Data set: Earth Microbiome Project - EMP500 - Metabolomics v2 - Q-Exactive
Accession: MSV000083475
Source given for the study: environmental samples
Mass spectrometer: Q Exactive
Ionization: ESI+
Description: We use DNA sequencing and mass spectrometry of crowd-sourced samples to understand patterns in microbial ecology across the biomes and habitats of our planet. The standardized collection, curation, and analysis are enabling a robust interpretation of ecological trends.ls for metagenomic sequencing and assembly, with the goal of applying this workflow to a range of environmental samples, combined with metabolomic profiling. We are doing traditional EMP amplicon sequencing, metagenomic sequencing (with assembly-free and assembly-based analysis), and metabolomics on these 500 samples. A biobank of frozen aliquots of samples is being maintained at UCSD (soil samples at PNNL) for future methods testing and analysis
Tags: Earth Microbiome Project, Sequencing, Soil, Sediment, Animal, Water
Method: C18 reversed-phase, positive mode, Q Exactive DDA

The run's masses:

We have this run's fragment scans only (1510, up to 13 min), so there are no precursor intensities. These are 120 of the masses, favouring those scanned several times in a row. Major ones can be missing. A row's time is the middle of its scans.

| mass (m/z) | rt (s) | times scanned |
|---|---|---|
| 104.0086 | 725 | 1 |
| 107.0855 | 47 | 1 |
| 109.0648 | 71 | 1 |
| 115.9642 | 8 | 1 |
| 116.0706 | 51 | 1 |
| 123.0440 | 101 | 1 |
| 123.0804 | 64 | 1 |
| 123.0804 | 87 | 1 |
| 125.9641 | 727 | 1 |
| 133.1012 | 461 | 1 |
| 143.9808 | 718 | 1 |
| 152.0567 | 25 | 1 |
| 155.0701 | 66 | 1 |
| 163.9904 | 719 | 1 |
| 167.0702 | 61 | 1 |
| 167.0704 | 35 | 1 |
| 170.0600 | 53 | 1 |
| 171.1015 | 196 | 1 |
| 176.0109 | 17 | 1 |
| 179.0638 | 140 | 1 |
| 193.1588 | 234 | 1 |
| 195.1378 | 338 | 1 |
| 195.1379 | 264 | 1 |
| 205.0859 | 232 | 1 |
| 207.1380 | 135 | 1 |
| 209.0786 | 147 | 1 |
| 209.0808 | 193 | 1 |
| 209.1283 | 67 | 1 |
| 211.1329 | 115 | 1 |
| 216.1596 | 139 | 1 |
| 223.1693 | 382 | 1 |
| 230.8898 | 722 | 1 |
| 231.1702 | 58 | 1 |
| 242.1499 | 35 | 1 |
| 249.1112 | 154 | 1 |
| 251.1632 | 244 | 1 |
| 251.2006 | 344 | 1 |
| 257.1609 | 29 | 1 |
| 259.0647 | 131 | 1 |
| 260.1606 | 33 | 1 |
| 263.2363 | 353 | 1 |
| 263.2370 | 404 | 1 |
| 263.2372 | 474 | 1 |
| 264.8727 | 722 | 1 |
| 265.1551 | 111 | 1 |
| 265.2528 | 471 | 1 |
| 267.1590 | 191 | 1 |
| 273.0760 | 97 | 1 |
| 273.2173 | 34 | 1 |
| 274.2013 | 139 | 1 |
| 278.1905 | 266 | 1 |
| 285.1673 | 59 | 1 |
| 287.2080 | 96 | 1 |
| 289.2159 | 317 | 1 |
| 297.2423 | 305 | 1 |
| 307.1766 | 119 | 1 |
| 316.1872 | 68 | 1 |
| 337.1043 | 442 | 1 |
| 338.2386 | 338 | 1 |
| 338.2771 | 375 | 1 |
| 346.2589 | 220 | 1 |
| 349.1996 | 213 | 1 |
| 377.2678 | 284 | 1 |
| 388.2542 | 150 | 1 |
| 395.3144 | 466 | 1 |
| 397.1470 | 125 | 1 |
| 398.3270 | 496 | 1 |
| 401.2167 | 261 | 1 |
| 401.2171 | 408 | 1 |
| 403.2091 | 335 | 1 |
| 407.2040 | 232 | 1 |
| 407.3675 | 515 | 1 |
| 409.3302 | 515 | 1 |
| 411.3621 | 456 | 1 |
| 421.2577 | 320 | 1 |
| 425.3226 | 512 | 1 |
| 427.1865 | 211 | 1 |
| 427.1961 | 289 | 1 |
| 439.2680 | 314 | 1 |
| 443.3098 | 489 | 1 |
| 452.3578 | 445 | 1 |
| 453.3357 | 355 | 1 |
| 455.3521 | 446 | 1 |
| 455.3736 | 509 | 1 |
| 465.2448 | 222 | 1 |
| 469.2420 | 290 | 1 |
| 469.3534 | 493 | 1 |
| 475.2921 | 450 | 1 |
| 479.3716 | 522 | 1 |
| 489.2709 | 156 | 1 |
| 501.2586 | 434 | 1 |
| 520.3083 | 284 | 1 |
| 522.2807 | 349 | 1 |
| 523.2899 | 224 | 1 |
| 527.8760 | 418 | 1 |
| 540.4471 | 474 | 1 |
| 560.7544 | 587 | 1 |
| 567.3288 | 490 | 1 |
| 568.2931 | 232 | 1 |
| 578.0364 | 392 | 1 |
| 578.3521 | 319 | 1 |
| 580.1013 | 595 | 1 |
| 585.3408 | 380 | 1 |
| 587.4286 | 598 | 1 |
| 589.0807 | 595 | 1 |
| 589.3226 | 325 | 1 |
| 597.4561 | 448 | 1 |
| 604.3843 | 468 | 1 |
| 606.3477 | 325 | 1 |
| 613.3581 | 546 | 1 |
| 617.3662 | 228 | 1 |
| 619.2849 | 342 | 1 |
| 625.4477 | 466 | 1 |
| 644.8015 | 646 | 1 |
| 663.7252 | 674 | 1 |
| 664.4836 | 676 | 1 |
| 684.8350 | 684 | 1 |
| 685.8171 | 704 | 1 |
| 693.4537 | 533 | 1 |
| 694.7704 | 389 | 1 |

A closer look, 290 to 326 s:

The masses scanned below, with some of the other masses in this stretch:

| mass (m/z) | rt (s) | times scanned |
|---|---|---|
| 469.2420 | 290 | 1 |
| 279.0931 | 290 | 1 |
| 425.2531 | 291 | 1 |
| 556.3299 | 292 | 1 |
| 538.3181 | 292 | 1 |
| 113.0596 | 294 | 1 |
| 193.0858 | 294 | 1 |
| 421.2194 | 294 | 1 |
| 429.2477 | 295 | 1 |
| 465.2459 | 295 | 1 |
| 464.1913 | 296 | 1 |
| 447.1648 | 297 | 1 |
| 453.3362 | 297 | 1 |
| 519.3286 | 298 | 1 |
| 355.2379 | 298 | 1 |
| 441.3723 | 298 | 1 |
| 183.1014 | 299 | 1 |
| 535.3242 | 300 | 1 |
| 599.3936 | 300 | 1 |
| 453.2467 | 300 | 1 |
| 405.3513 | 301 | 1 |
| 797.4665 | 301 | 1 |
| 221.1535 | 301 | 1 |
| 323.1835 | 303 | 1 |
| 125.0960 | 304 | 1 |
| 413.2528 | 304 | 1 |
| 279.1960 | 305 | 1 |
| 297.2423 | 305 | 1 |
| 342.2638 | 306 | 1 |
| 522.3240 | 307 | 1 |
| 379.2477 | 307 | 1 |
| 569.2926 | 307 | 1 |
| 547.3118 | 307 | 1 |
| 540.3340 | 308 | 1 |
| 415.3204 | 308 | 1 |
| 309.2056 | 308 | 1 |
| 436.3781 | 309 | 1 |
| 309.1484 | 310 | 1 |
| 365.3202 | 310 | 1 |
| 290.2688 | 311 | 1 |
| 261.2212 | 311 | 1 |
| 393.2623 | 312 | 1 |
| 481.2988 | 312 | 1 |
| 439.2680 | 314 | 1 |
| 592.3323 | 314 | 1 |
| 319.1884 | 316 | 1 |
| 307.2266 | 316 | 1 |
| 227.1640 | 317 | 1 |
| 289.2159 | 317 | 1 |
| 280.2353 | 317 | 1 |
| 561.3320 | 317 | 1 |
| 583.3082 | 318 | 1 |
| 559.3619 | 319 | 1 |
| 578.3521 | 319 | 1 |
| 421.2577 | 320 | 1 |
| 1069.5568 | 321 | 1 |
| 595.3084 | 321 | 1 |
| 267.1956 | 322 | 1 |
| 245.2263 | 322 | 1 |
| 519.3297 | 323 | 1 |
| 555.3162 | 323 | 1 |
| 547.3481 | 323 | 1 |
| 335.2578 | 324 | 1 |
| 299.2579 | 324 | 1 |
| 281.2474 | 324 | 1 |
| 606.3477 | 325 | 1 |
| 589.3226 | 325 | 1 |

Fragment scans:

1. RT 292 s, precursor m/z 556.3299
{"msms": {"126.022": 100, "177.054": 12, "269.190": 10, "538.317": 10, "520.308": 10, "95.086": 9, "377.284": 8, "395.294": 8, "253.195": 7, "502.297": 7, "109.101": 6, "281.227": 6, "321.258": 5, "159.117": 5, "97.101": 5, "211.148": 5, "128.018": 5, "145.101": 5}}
Composition C29H50NO7S+; not identified further. Class: Steroids and steroid derivatives.
Fragment ions: 95.086 C7H11+ | 97.101 C7H13+ | 109.101 C8H13+ | 126.022 C2H8NO3S+ | 145.101 C11H13+ | 159.117 C12H15+ | 177.054 C10H9O3+ | 211.148 C16H19+ | 253.195 C19H25+ | 269.190 C19H25O+ | 281.227 C21H29+ | 377.284 C27H37O+ | 395.294 C27H39O2+ | 502.297 C29H44NO4S+ (loss of 3 H2O) | 520.308 C29H46NO5S+ (loss of 2 H2O)

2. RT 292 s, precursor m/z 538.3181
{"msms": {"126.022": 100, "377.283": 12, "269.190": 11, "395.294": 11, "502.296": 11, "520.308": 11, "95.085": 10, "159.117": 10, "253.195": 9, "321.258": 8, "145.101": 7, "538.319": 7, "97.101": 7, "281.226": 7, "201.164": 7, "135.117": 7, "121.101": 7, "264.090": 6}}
Composition C29H48NO6S+; not identified further. Class: Steroids and steroid derivatives.
Fragment ions: 95.085 C7H11+ | 97.101 C7H13+ | 121.101 C9H13+ | 126.022 C2H8NO3S+ | 135.117 C10H15+ | 145.101 C11H13+ | 159.117 C12H15+ | 201.164 C15H21+ | 253.195 C19H25+ | 264.090 C10H18NO5S+ | 269.190 C19H25O+ | 281.226 C21H29+ | 321.258 C24H33+ | 377.283 C27H37O+ | 395.294 C27H39O2+ | 520.308 C29H46NO5S+ (loss of H2O) | 538.319 C29H48NO6S+ precursor

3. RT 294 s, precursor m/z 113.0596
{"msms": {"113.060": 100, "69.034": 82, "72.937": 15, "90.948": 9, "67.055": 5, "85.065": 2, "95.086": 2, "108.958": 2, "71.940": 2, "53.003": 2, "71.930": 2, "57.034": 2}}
Composition C6H9O2+; not identified further.
Fragment ions: 67.055 C5H7+ (loss of CH2O2) | 69.034 C4H5O+ (loss of C2H4O) | 113.060 C6H9O2+ precursor
Possible structures for C6H10O3 [M+H-H2O]+ (probability): (Hydroxyethyl)methacrylate, C=C(C)C(=O)OCCO, p=0.44 | none of these, p=0.56

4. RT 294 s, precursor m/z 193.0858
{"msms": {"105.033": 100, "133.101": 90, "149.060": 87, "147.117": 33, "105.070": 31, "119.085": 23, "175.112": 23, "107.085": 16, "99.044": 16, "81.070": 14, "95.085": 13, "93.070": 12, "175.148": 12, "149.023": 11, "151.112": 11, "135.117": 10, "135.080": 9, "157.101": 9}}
Composition C11H13O3+; not identified further.
Fragment ions: 81.070 C6H9+ (loss of C5H4O3) | 93.070 C7H9+ (loss of C4H4O3) | 95.085 C7H11+ (loss of C4H2O3) | 99.044 C5H7O2+ (loss of C6H6O) | 105.033 C7H5O+ (loss of C4H8O2) | 105.070 C8H9+ (loss of C3H4O3) | 107.085 C8H11+ (loss of C3H2O3) | 119.085 C9H11+ (loss of C2H2O3) | 135.080 C9H11O+ (loss of C2H2O2) | 149.023 C8H5O3+ (loss of C3H8) | 149.060 C9H9O2+ (loss of C2H4O)

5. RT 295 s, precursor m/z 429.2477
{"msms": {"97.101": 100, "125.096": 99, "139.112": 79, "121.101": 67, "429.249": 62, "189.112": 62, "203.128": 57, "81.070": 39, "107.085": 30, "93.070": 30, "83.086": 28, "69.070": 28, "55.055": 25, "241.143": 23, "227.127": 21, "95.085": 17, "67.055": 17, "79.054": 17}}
Composition C22H37O8+; not identified further.
Fragment ions: 55.055 C4H7+ | 67.055 C5H7+ | 69.070 C5H9+ | 79.054 C6H7+ | 81.070 C6H9+ | 83.086 C6H11+ | 93.070 C7H9+ | 95.085 C7H11+ | 97.101 C7H13+ | 107.085 C8H11+ | 121.101 C9H13+ | 125.096 C8H13O+ | 139.112 C9H15O+ | 189.112 C9H17O4+ | 203.128 C10H19O4+ | 227.127 C12H19O4+ | 241.143 C13H21O4+ (loss of C9H16O4) | 429.249 C22H37O8+ precursor

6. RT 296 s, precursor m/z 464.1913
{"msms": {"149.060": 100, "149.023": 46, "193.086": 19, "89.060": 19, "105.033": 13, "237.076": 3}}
Likely formula C23H26O9 ([M+NH4]+, ion C23H30NO9+). Class: Benzene and substituted derivatives.
Fragment ions: 89.060 C4H9O2+ | 105.033 C7H5O+ | 149.023 C8H5O3+ | 149.060 C9H9O2+ | 193.086 C11H13O3+
Possible structures for C23H26O9 [M+NH4]+ (probability): O=C(OCCOCCOC(=O)c1ccccc1C(=O)OCCOCCO)c1ccccc1 (in silico), p=0.23 | none of these, p=0.77

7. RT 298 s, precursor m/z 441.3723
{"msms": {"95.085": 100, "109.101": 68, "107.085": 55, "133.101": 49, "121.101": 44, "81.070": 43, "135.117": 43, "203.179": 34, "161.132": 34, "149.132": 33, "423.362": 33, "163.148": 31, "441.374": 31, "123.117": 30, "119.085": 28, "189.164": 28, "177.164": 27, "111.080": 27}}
Composition C30H49O2+; not identified further. Class: Prenol lipids.
Fragment ions: 81.070 C6H9+ | 95.085 C7H11+ | 107.085 C8H11+ | 109.101 C8H13+ | 111.080 C7H11O+ | 119.085 C9H11+ | 121.101 C9H13+ | 123.117 C9H15+ | 133.101 C10H13+ | 135.117 C10H15+ | 149.132 C11H17+ | 161.132 C12H17+ | 163.148 C12H19+ | 177.164 C13H21+ | 189.164 C14H21+ | 203.179 C15H23+ | 423.362 C30H47O+ (loss of H2O) | 441.374 C30H49O2+ precursor

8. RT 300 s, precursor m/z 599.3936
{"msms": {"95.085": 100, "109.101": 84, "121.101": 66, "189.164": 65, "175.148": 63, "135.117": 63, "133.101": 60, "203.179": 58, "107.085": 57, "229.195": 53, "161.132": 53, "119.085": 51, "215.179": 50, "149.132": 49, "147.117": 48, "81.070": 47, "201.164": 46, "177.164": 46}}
Tentatively soyasapogenol B 3-O-beta-glucuronide, CC1(C)CC(O)C2(C)CCC3(C)C(=CCC4C5(C)CCC(OC6OC(C(=O)O)C(O)C(O)C6O)C(C)(CO)C5CCC43C)C2C1 or a related isomer (C36H58O9, [M+H-2H2O]+).
Fragment ions: 81.070 C6H9+ | 95.085 C7H11+ | 107.085 C8H11+ | 109.101 C8H13+ | 119.085 C9H11+ | 121.101 C9H13+ | 133.101 C10H13+ | 135.117 C10H15+ | 147.117 C11H15+ | 149.132 C11H17+ | 161.132 C12H17+ | 175.148 C13H19+ | 177.164 C13H21+ | 189.164 C14H21+ | 201.164 C15H21+ | 203.179 C15H23+ | 215.179 C16H23+ | 229.195 C17H25+
Possible structures for C36H58O9 [M+H-2H2O]+ (probability): soyasapogenol B 3-O-beta-glucuronide, CC1(C)CC(O)C2(C)CCC3(C)C(=CCC4C5(C)CCC(OC6OC(C(=O)O)C(O)C(O)C6O)C(C)(CO)C5CCC43C)C2C1, p=0.24 | none of these, p=0.76

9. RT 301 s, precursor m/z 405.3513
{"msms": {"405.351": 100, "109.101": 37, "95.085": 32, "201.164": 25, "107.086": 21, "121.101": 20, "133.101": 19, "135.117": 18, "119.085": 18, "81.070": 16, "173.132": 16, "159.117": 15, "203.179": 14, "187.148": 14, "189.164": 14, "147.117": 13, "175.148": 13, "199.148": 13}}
Composition C30H45+; not identified further.
Fragment ions: 81.070 C6H9+ | 95.085 C7H11+ | 107.086 C8H11+ | 109.101 C8H13+ | 119.085 C9H11+ | 121.101 C9H13+ | 133.101 C10H13+ | 135.117 C10H15+ | 147.117 C11H15+ | 159.117 C12H15+ | 173.132 C13H17+ | 175.148 C13H19+ | 187.148 C14H19+ | 189.164 C14H21+ | 199.148 C15H19+ | 201.164 C15H21+ | 203.179 C15H23+ | 405.351 C30H45+ precursor

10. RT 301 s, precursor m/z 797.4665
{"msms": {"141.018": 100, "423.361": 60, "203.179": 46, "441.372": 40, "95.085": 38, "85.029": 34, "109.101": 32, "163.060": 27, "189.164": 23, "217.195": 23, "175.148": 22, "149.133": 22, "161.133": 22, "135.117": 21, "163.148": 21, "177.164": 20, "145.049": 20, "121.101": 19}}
Tentatively Soyasaponin III, CC1(C)CC(O)C2(C)CCC3(C)C(=CCC4C5(C)CCC(OC6OC(C(=O)O)C(O)C(O)C6OC6OC(CO)C(O)C(O)C6O)C(C)(CO)C5CCC43C)C2C1 or a related isomer (C42H68O14, [M+H]+).
Fragment ions: 85.029 C4H5O2+ | 95.085 C7H11+ | 109.101 C8H13+ | 121.101 C9H13+ | 135.117 C10H15+ | 141.018 C6H5O4+ | 145.049 C6H9O4+ | 149.133 C11H17+ | 161.133 C12H17+ | 163.060 C6H11O5+ | 163.148 C12H19+ | 175.148 C13H19+ | 177.164 C13H21+ | 189.164 C14H21+ | 203.179 C15H23+ | 217.195 C16H25+ | 423.361 C30H47O+ | 441.372 C30H49O2+
Possible structures for C42H68O14 [M+H]+ (probability): Soyasaponin III, CC1(C)CC(O)C2(C)CCC3(C)C(=CCC4C5(C)CCC(OC6OC(C(=O)O)C(O)C(O)C6OC6OC(CO)C(O)C(O)C6O)C(C)(CO)C5CCC43C)C2C1, p=0.29 | none of these, p=0.71

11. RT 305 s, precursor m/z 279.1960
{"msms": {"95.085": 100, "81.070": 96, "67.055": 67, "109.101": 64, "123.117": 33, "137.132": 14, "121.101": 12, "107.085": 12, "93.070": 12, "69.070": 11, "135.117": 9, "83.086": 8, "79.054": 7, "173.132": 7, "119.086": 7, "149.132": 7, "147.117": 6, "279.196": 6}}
Composition C17H27O3+; not identified further.
Fragment ions: 67.055 C5H7+ | 69.070 C5H9+ | 79.054 C6H7+ | 81.070 C6H9+ (loss of C11H18O3) | 83.086 C6H11+ (loss of C11H16O3) | 93.070 C7H9+ (loss of C10H18O3) | 95.085 C7H11+ (loss of C10H16O3) | 107.085 C8H11+ (loss of C9H16O3) | 109.101 C8H13+ (loss of C9H14O3) | 119.086 C9H11+ (loss of C8H16O3) | 121.101 C9H13+ (loss of C8H14O3) | 123.117 C9H15+ (loss of C8H12O3) | 135.117 C10H15+ (loss of C7H12O3) | 137.132 C10H17+ (loss of C7H10O3) | 147.117 C11H15+ (loss of C6H12O3) | 149.132 C11H17+ (loss of C6H10O3) | 173.132 C13H17+ (loss of C4H10O3) | 279.196 C17H27O3+ precursor

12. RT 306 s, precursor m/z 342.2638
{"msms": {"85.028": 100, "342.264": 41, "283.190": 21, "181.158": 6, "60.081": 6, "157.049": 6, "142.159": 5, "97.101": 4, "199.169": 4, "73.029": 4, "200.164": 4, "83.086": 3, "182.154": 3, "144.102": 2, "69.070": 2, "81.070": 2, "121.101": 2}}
acylcarnitine; CAR 12:1; C19H35NO4; [M+H]+. The chain is known only by its carbons and double bonds.
Fragment ions: 60.081 C3H10N+ | 85.028 C4H5O2+ | 97.101 C7H13+ | 142.159 C9H20N+ | 157.049 C7H9O4+ (loss of C12H27N) | 181.158 C12H21O+ (loss of C7H15NO3) | 199.169 C12H23O2+ (loss of C7H13NO2) | 283.190 C16H27O4+ (loss of C3H9N) | 342.264 C19H36NO4+ precursor

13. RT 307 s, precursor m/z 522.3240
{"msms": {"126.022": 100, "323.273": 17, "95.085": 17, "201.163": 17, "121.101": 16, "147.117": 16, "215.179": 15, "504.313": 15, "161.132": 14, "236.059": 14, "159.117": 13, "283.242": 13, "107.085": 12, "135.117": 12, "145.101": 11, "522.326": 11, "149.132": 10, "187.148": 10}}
Level 3: related to the [M+H-H2O]+ ion of (((7b)-7-hydroxy-24-oxocholan-24-yl)amino)ethanesulfonic acid, CC(CCC(=O)NCCS(=O)(=O)O)C1CCC2C3C(O)CC4CCCCC4(C)C3CCC12C, with +C3H4O (+56.0262 Da). Ion formula C29H48NO5S+. The link is tentative.
Fragment ions: 95.085 C7H11+ | 107.085 C8H11+ | 121.101 C9H13+ | 126.022 C2H8NO3S+ | 135.117 C10H15+ | 145.101 C11H13+ | 147.117 C11H15+ | 149.132 C11H17+ | 159.117 C12H15+ | 161.132 C12H17+ | 187.148 C14H19+ | 201.163 C15H21+ | 215.179 C16H23+ | 323.273 C24H35+ (loss of C5H13NO5S) | 522.326 C29H48NO5S+ precursor

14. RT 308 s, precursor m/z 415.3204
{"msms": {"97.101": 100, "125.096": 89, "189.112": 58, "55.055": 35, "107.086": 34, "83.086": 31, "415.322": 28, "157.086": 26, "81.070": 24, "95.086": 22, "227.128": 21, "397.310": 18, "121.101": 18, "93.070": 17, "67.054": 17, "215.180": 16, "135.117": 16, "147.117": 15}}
Likely formula C27H46O5 ([M+H-2H2O]+, ion C27H43O3+).
Fragment ions: 55.055 C4H7+ | 67.054 C5H7+ | 81.070 C6H9+ | 83.086 C6H11+ | 93.070 C7H9+ | 95.086 C7H11+ | 97.101 C7H13+ | 107.086 C8H11+ | 121.101 C9H13+ | 125.096 C8H13O+ | 135.117 C10H15+ | 147.117 C11H15+ | 157.086 C8H13O3+ | 215.180 C16H23+ | 397.310 C27H41O2+ (loss of H2O) | 415.322 C27H43O3+ precursor
Possible structures for C27H46O5 [M+H-2H2O]+ (probability): CC(CCCC(C)C1C(O)CC2C3C(O)CC4CC(O)CCC4(C)C3CCC21C)C(=O)O, p=0.11 | trihydroxycholestanoic acid, CC(CCCC(C)C1CCC2C3C(O)CC4CC(O)CCC4(C)C3CC(O)C12C)C(=O)O, p=0.03 | none of these, p=0.86

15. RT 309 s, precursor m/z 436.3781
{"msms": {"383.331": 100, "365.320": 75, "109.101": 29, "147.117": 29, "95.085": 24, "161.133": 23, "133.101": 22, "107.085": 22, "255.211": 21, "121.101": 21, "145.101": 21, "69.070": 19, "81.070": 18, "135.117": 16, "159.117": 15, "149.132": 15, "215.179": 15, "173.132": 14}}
Level 3: related to the [M+NH4]+ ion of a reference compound, CCC1C(O)C2C(CC(O)C3(C)C(C(C)CC(C)C(=O)O)CCC23)C2(C)CCC(O)CC12, with -O2 (-31.9898 Da). Ion C27H50NO3+, neutral C27H46O3. Suggests two oxygens fewer. The formula is firmer than the structure.
Fragment ions: 69.070 C5H9+ | 81.070 C6H9+ | 95.085 C7H11+ | 107.085 C8H11+ | 109.101 C8H13+ | 121.101 C9H13+ | 133.101 C10H13+ | 135.117 C10H15+ | 145.101 C11H13+ | 147.117 C11H15+ | 149.132 C11H17+ | 159.117 C12H15+ | 161.133 C12H17+ | 173.132 C13H17+ | 365.320 C27H41+ | 383.331 C27H43O+ (loss of 2 H2O + NH3)

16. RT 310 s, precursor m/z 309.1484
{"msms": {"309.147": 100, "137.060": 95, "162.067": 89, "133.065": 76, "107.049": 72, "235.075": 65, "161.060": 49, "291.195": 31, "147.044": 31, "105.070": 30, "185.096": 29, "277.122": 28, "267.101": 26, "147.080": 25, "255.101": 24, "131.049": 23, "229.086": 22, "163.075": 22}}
Composition C20H21O3+; not identified further.
Fragment ions: 105.070 C8H9+ | 107.049 C7H7O+ | 131.049 C9H7O+ (loss of C11H14O2) | 133.065 C9H9O+ (loss of C11H12O2) | 137.060 C8H9O2+ (loss of C12H12O) | 147.044 C9H7O2+ (loss of C11H14O) | 147.080 C10H11O+ (loss of C10H10O2) | 161.060 C10H9O2+ (loss of C10H12O) | 162.067 C10H10O2+• | 163.075 C10H11O2+ (loss of C10H10O) | 185.096 C13H13O+ (loss of C7H8O2) | 229.086 C14H13O3+ (loss of C6H8) | 235.075 C16H11O2+ (loss of C4H10O) | 255.101 C16H15O3+ (loss of C4H6) | 267.101 C17H15O3+ (loss of C3H6) | 277.122 C19H17O2+ (loss of CH4O) | 309.147 C20H21O3+ precursor

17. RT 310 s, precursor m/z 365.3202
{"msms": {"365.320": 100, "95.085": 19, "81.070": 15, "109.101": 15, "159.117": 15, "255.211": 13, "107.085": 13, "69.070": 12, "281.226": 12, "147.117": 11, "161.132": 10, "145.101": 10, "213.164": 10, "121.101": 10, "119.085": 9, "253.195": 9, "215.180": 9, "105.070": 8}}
Composition C27H41+; not identified further.
Fragment ions: 69.070 C5H9+ | 81.070 C6H9+ | 95.085 C7H11+ | 105.070 C8H9+ | 107.085 C8H11+ | 109.101 C8H13+ | 119.085 C9H11+ | 121.101 C9H13+ | 145.101 C11H13+ | 147.117 C11H15+ | 159.117 C12H15+ | 161.132 C12H17+ | 213.164 C16H21+ (loss of C11H20) | 215.180 C16H23+ (loss of C11H18) | 253.195 C19H25+ (loss of C8H16) | 255.211 C19H27+ (loss of C8H14) | 281.226 C21H29+ (loss of C6H12) | 365.320 C27H41+ precursor

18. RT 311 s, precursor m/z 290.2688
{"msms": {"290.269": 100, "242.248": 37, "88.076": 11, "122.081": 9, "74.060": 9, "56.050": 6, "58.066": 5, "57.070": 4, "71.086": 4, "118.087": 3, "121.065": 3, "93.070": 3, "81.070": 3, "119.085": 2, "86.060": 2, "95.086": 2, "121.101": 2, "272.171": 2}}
Composition C16H36NO3+; not identified further.
Fragment ions: 56.050 C3H6N+ | 57.070 C4H9+ | 58.066 C3H8N+ | 71.086 C5H11+ | 74.060 C3H8NO+ | 81.070 C6H9+ | 86.060 C4H8NO+ | 88.076 C4H10NO+ | 93.070 C7H9+ | 95.086 C7H11+ | 118.087 C5H12NO2+ (loss of C11H24O) | 119.085 C9H11+ | 121.101 C9H13+ | 122.081 C4H12NO3+ (loss of C12H24) | 242.248 C15H32NO+ (loss of CH4O2) | 290.269 C16H36NO3+ precursor

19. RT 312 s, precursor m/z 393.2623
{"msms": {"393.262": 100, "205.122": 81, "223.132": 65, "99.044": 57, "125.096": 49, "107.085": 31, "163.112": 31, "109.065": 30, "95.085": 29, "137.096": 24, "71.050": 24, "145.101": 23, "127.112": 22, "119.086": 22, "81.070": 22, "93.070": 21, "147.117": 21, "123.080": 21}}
Composition C23H37O5+; not identified further.
Fragment ions: 71.050 C4H7O+ | 81.070 C6H9+ | 93.070 C7H9+ | 95.085 C7H11+ | 99.044 C5H7O2+ | 107.085 C8H11+ | 109.065 C7H9O+ | 119.086 C9H11+ | 123.080 C8H11O+ | 125.096 C8H13O+ | 127.112 C8H15O+ | 137.096 C9H13O+ | 145.101 C11H13+ | 147.117 C11H15+ | 163.112 C11H15O+ | 205.122 C13H17O2+ (loss of C10H20O3) | 223.132 C13H19O3+ (loss of C10H18O2) | 393.262 C23H37O5+ precursor

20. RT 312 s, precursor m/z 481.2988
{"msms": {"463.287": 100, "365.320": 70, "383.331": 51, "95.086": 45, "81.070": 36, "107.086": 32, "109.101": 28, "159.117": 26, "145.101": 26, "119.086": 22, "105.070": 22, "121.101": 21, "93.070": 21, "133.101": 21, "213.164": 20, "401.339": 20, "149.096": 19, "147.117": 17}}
Likely formula C27H48O7S ([M+H-2H2O]+, ion C27H45O5S+). Class: Steroids and steroid derivatives.
Fragment ions: 81.070 C6H9+ | 93.070 C7H9+ | 95.086 C7H11+ | 105.070 C8H9+ | 107.086 C8H11+ | 109.101 C8H13+ | 119.086 C9H11+ | 121.101 C9H13+ | 133.101 C10H13+ | 145.101 C11H13+ | 147.117 C11H15+ | 149.096 C10H13O+ | 159.117 C12H15+ | 213.164 C16H21+ | 383.331 C27H43O+ (loss of H2O4S) | 463.287 C27H43O4S+ (loss of H2O)
Possible structures for C27H48O7S [M+H-2H2O]+ (probability): CC(CCCC(C)C1CCC2C3C(O)CC4CC(O)CCC4(C)C3CC(O)C12C)COS(=O)(=O)O (in silico), p=0.10 | none of these, p=0.90

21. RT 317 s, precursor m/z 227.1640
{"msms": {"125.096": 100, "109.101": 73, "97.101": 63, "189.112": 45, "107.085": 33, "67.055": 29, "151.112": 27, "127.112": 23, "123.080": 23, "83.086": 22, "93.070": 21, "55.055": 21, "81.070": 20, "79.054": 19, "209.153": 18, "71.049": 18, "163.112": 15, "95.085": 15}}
Composition C13H23O3+; not identified further.
Fragment ions: 55.055 C4H7+ (loss of C9H16O3) | 67.055 C5H7+ (loss of C8H16O3) | 71.049 C4H7O+ (loss of C9H16O2) | 79.054 C6H7+ (loss of C7H16O3) | 81.070 C6H9+ (loss of C7H14O3) | 83.086 C6H11+ (loss of C7H12O3) | 93.070 C7H9+ (loss of C6H14O3) | 95.085 C7H11+ (loss of C6H12O3) | 97.101 C7H13+ (loss of C6H10O3) | 107.085 C8H11+ (loss of C5H12O3) | 109.101 C8H13+ (loss of C5H10O3) | 123.080 C8H11O+ (loss of C5H12O2) | 125.096 C8H13O+ (loss of C5H10O2) | 127.112 C8H15O+ (loss of C5H8O2) | 151.112 C10H15O+ (loss of C3H8O2) | 163.112 C11H15O+ | 209.153 C13H21O2+ (loss of H2O)

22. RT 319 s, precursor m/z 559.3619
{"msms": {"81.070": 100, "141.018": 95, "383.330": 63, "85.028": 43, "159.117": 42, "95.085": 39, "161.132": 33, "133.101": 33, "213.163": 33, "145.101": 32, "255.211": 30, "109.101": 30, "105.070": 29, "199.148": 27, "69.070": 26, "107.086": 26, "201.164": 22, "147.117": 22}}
Composition C33H51O7+; not identified further. Class: Steroids and steroid derivatives.
Fragment ions: 69.070 C5H9+ | 81.070 C6H9+ | 85.028 C4H5O2+ | 95.085 C7H11+ | 105.070 C8H9+ | 107.086 C8H11+ | 109.101 C8H13+ | 133.101 C10H13+ | 141.018 C6H5O4+ | 145.101 C11H13+ | 147.117 C11H15+ | 159.117 C12H15+ | 161.132 C12H17+ | 199.148 C15H19+ | 201.164 C15H21+ | 213.163 C16H21+ | 255.211 C19H27+ | 383.330 C27H43O+ (loss of C6H8O6)

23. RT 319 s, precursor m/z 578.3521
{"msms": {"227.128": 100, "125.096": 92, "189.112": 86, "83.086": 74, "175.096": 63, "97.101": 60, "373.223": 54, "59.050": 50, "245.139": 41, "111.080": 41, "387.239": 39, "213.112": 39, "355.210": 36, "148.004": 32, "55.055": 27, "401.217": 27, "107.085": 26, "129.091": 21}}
Composition C28H52NO11+; not identified further. Class: Glycerolipids.
Fragment ions: 55.055 C4H7+ | 59.050 C3H7O+ | 83.086 C6H11+ | 97.101 C7H13+ | 107.085 C8H11+ | 111.080 C7H11O+ | 125.096 C8H13O+ | 129.091 C7H13O2+ | 175.096 C8H15O4+ | 189.112 C9H17O4+ | 213.112 C11H17O4+ | 227.128 C12H19O4+ | 245.139 C12H21O5+ | 373.223 C19H33O7+ | 401.217 C20H33O8+ (loss of C8H19NO3)

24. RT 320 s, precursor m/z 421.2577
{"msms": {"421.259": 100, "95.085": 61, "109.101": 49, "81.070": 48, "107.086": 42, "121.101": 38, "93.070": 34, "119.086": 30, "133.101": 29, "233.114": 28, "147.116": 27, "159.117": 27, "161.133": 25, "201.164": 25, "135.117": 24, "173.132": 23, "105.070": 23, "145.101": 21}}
Formula only (level 4): ion C24H37O6+; adduct uncertain.
Fragment ions: 81.070 C6H9+ | 93.070 C7H9+ | 95.085 C7H11+ | 105.070 C8H9+ | 107.086 C8H11+ | 109.101 C8H13+ | 119.086 C9H11+ | 121.101 C9H13+ | 133.101 C10H13+ | 135.117 C10H15+ | 145.101 C11H13+ | 147.116 C11H15+ | 159.117 C12H15+ | 161.133 C12H17+ | 173.132 C13H17+ | 201.164 C15H21+ | 421.259 C24H37O6+ precursor

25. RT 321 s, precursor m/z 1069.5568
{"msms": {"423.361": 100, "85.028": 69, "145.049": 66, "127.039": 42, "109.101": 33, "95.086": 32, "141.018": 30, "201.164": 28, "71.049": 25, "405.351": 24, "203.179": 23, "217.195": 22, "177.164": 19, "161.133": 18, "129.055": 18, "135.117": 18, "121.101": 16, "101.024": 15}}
Likely Soyasaponin bg, CC1=C(O)C(=O)CC(OC2CC(C)(C)CC3C4=CCC5C6(C)CCC(OC7OC(C(=O)O)C(O)C(O)C7OC7OC(CO)C(O)C(O)C7OC7OC(C)C(O)C(O)C7O)C(C)(CO)C6CCC5(C)C4(C)CCC23C)O1 or a close isomer (C54H84O21, [M+H]+).
Fragment ions: 71.049 C4H7O+ | 85.028 C4H5O2+ | 95.086 C7H11+ | 101.024 C4H5O3+ | 109.101 C8H13+ | 121.101 C9H13+ | 127.039 C6H7O3+ | 129.055 C6H9O3+ | 135.117 C10H15+ | 141.018 C6H5O4+ | 145.049 C6H9O4+ | 161.133 C12H17+ | 177.164 C13H21+ | 201.164 C15H21+ | 203.179 C15H23+ | 217.195 C16H25+ | 405.351 C30H45+ | 423.361 C30H47O+
Possible structures (probability): Soyasaponin bg, CC1=C(O)C(=O)CC(OC2CC(C)(C)CC3C4=CCC5C6(C)CCC(OC7OC(C(=O)O)C(O)C(O)C7OC7OC(CO)C(O)C(O)C7OC7OC(C)C(O)C(O)C7O)C(C)(CO)C6CCC5(C)C4(C)CCC23C)O1 as [M+H]+, p=0.21 | Primulic acid, CC1OC(OC2C(OC3CCC4(C)C(CCC5(C)C4CC=C4C6CC(C)(C)CCC6(CO)C(O)CC45C)C3(C)C)OC(C(=O)O)C(OC3OC(COC4OC(CO)C(O)C(O)C4O)C(O)C(O)C3O)C2O)C(O)C(O)C1O as [M+H-2H2O]+, p=0.03 | none of these, p=0.76

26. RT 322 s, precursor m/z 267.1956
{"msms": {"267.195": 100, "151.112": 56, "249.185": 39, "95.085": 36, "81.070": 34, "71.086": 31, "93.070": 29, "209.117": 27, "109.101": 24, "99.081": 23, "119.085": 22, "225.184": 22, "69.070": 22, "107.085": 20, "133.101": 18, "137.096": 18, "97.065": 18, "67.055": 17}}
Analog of FA 18:3;O; mass difference -28.0313, -C2H4. Likely C16H26O3, observed as [M+H]+. Probably C2H4 fewer (chain two carbons shorter); the site is not known. The link is tentative.
Fragment ions: 67.055 C5H7+ | 69.070 C5H9+ (loss of C11H18O3) | 71.086 C5H11+ (loss of C11H16O3) | 81.070 C6H9+ (loss of C10H18O3) | 93.070 C7H9+ (loss of C9H18O3) | 95.085 C7H11+ (loss of C9H16O3) | 97.065 C6H9O+ (loss of C10H18O2) | 99.081 C6H11O+ (loss of C10H16O2) | 107.085 C8H11+ (loss of C8H16O3) | 109.101 C8H13+ (loss of C8H14O3) | 119.085 C9H11+ (loss of C7H16O3) | 133.101 C10H13+ (loss of C6H14O3) | 137.096 C9H13O+ (loss of C7H14O2) | 151.112 C10H15O+ (loss of C6H12O2) | 249.185 C16H25O2+ (loss of H2O) | 267.195 C16H27O3+ precursor

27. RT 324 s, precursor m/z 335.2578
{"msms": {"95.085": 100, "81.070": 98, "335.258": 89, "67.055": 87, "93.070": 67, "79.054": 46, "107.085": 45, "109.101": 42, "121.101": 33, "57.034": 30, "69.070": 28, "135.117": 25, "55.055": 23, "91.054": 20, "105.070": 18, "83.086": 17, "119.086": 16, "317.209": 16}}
A weak lead: MG 18:3, C21H36O4, [M+H-H2O]+.
Fragment ions: 55.055 C4H7+ | 57.034 C3H5O+ | 67.055 C5H7+ | 69.070 C5H9+ | 79.054 C6H7+ | 81.070 C6H9+ | 83.086 C6H11+ | 91.054 C7H7+ | 93.070 C7H9+ | 95.085 C7H11+ | 105.070 C8H9+ | 107.085 C8H11+ | 109.101 C8H13+ | 119.086 C9H11+ | 121.101 C9H13+ | 135.117 C10H15+ | 335.258 C21H35O3+ precursor

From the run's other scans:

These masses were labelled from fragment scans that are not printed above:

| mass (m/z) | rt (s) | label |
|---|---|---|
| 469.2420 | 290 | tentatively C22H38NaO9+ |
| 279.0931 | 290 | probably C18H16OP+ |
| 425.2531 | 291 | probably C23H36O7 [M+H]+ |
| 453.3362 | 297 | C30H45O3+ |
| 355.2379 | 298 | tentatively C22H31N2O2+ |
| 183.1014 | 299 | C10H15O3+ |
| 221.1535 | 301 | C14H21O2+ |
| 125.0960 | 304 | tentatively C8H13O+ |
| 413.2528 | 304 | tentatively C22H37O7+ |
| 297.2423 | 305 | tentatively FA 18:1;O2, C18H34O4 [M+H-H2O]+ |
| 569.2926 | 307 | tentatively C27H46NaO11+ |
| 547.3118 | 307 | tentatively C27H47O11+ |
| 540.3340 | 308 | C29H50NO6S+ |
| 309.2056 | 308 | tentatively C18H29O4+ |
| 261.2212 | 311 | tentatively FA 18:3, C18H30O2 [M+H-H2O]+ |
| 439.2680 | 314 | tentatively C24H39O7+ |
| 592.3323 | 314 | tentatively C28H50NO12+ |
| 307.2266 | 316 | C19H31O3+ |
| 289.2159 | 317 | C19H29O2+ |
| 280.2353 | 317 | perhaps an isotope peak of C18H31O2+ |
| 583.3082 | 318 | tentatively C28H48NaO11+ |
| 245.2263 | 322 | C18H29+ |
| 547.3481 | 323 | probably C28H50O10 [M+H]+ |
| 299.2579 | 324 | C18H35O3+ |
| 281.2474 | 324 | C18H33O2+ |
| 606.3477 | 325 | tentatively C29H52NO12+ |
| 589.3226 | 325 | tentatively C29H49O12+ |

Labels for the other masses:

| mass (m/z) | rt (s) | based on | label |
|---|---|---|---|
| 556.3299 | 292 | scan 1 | C29H50NO7S+ |
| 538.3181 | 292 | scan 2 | C29H48NO6S+ |
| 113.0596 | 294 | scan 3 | C6H9O2+ |
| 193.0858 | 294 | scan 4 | C11H13O3+ |
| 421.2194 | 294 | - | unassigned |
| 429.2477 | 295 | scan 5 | C22H37O8+ |
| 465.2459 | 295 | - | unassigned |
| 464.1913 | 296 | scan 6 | probably C23H26O9 [M+NH4]+ |
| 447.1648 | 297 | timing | probably [M+H]+ of the molecule that gives 464.1913 (C23H26O9) |
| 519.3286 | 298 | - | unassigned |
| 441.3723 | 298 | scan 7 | C30H49O2+ |
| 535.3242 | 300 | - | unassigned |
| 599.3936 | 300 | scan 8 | tentatively soyasapogenol B 3-O-beta-glucuronide or an isomer, C36H58O9 [M+H-2H2O]+ |
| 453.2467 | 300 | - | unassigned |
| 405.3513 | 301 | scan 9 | C30H45+ |
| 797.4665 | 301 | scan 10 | tentatively Soyasaponin III or an isomer, C42H68O14 [M+H]+ |
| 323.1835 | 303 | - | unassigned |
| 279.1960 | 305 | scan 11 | C17H27O3+ |
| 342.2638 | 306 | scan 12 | CAR 12:1, C19H35NO4 [M+H]+ |
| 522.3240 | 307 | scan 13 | C29H48NO5S+ |
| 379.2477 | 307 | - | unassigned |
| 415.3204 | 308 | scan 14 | probably C27H46O5 [M+H-2H2O]+ |
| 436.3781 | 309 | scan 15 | probably C27H46O3 [M+NH4]+ |
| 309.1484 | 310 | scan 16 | C20H21O3+ |
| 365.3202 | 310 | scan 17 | C27H41+ |
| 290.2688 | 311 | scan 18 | C16H36NO3+ |
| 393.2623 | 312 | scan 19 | C23H37O5+ |
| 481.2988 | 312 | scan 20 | probably C27H48O7S [M+H-2H2O]+ |
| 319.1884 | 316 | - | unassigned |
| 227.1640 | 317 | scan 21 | C13H23O3+ |
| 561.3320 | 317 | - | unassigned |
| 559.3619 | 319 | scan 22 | C33H51O7+ |
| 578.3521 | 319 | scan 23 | C28H52NO11+ |
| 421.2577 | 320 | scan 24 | C24H37O6+ |
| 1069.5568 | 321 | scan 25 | likely Soyasaponin bg or an isomer, C54H84O21 [M+H]+ |
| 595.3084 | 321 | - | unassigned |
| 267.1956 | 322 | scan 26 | probably C16H26O3 [M+H]+ |
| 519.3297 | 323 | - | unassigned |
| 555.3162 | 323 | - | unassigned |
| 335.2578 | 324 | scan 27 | tentatively MG 18:3, C21H36O4 [M+H-H2O]+ |

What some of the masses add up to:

- At 296 s, 2 masses probably come from one molecule, C23H26O9: 464.1913 [M+NH4]+ and 447.1648 [M+H]+.